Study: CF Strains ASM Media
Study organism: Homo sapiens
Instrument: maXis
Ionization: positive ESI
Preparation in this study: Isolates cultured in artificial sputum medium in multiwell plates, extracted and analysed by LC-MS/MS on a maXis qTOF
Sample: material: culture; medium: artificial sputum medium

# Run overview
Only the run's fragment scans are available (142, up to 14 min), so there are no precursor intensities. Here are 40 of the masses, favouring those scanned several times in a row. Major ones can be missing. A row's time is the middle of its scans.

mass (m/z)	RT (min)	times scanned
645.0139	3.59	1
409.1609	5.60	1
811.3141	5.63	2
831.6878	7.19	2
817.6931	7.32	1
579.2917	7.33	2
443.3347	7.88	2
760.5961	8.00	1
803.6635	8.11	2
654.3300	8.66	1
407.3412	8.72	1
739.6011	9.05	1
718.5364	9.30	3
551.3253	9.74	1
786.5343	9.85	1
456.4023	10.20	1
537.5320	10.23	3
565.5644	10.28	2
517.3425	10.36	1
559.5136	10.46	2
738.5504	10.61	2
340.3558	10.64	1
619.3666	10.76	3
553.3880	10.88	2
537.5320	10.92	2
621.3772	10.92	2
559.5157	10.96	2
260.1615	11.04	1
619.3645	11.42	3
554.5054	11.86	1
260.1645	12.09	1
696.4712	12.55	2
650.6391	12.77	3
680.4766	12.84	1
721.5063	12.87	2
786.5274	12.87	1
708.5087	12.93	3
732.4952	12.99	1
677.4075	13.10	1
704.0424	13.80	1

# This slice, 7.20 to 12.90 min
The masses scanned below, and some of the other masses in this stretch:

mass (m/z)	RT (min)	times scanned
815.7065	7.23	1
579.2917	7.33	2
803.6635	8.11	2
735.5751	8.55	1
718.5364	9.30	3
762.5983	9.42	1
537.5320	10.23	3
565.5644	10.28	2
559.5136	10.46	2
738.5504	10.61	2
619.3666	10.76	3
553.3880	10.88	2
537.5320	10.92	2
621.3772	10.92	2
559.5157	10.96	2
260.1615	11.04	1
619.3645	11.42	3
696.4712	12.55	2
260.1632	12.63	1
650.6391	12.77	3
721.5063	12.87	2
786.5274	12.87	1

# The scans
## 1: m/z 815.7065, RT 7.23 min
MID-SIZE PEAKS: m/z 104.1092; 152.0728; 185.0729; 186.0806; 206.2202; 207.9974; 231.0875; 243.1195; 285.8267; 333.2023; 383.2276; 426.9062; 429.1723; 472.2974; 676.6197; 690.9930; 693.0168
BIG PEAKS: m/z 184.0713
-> Ion formula C47H96N2O6P+; adduct and structure open. A better scan would help confirm this.

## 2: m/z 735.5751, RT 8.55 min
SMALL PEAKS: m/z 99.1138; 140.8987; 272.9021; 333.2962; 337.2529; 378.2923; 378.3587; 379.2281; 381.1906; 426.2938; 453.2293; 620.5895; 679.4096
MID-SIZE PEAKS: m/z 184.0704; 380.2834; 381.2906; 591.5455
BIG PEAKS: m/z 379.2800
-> Best ion formula, uncertain: C42H80NaO8+.
Peak assignments: m/z 379.2800 C21H40NaO4+

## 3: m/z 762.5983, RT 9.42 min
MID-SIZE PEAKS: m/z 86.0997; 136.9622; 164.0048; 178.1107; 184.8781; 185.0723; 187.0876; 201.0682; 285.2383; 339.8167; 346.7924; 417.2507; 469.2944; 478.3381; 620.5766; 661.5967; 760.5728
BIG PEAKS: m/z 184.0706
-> Ion formula C42H85NO8P+; adduct and structure open.

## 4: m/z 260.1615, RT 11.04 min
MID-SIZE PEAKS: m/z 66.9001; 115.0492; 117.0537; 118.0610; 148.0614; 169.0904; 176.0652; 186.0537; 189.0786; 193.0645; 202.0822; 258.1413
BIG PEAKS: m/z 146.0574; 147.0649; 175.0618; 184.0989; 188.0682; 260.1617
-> Small ions: 117.0537 C5H9O3+, 115.0492 C4H7N2O2+.

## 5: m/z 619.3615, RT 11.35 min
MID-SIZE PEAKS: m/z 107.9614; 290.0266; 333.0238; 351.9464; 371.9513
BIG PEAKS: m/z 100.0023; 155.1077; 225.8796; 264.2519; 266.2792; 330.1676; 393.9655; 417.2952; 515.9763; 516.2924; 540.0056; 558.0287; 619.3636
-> Small ions: 155.1077 C9H15O2+, 100.0023 C3H2NO3+.

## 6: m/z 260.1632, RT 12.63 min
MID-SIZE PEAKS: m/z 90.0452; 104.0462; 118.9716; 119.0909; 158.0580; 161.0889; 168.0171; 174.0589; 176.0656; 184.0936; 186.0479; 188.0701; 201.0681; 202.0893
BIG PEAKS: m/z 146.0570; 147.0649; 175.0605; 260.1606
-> Best ion formula, uncertain: C16H22NO2+. Much of the strong signal is not assigned to this ion.

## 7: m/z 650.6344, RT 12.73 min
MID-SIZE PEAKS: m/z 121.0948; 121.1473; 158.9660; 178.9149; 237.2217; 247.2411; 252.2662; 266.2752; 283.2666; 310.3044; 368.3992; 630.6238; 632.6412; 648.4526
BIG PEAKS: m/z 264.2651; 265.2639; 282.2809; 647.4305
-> Best ion formula, uncertain: C42H82NO3+. What was isolated is the M+2 isotope of that ion.

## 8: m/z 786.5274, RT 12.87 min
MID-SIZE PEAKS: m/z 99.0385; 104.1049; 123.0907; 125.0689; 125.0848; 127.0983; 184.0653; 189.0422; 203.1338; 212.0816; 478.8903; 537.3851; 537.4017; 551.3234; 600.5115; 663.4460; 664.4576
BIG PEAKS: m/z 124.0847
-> Best ion formula, uncertain: C42H77NO10P+. A better scan would help confirm this.

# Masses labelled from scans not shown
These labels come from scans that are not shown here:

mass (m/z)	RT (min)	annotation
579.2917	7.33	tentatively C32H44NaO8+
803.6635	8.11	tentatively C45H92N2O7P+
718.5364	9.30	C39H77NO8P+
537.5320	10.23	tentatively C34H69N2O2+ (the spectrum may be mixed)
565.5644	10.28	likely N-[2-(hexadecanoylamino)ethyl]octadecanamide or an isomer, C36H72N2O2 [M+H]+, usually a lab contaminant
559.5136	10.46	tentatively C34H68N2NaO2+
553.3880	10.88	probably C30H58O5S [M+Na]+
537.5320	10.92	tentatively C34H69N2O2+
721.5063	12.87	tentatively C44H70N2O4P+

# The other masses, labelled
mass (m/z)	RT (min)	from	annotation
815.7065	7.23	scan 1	probably C47H96N2O6P+
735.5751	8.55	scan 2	tentatively C42H80NaO8+
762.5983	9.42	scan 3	probably C42H85NO8P+
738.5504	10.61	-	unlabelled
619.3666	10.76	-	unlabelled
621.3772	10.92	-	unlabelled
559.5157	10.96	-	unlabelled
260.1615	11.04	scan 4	unlabelled
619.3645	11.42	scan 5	unlabelled
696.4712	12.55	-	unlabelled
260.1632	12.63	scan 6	tentatively C16H22NO2+ (the spectrum may be mixed)
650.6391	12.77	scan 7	perhaps an isotope peak of C42H82NO3+
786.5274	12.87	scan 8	tentatively C42H77NO10P+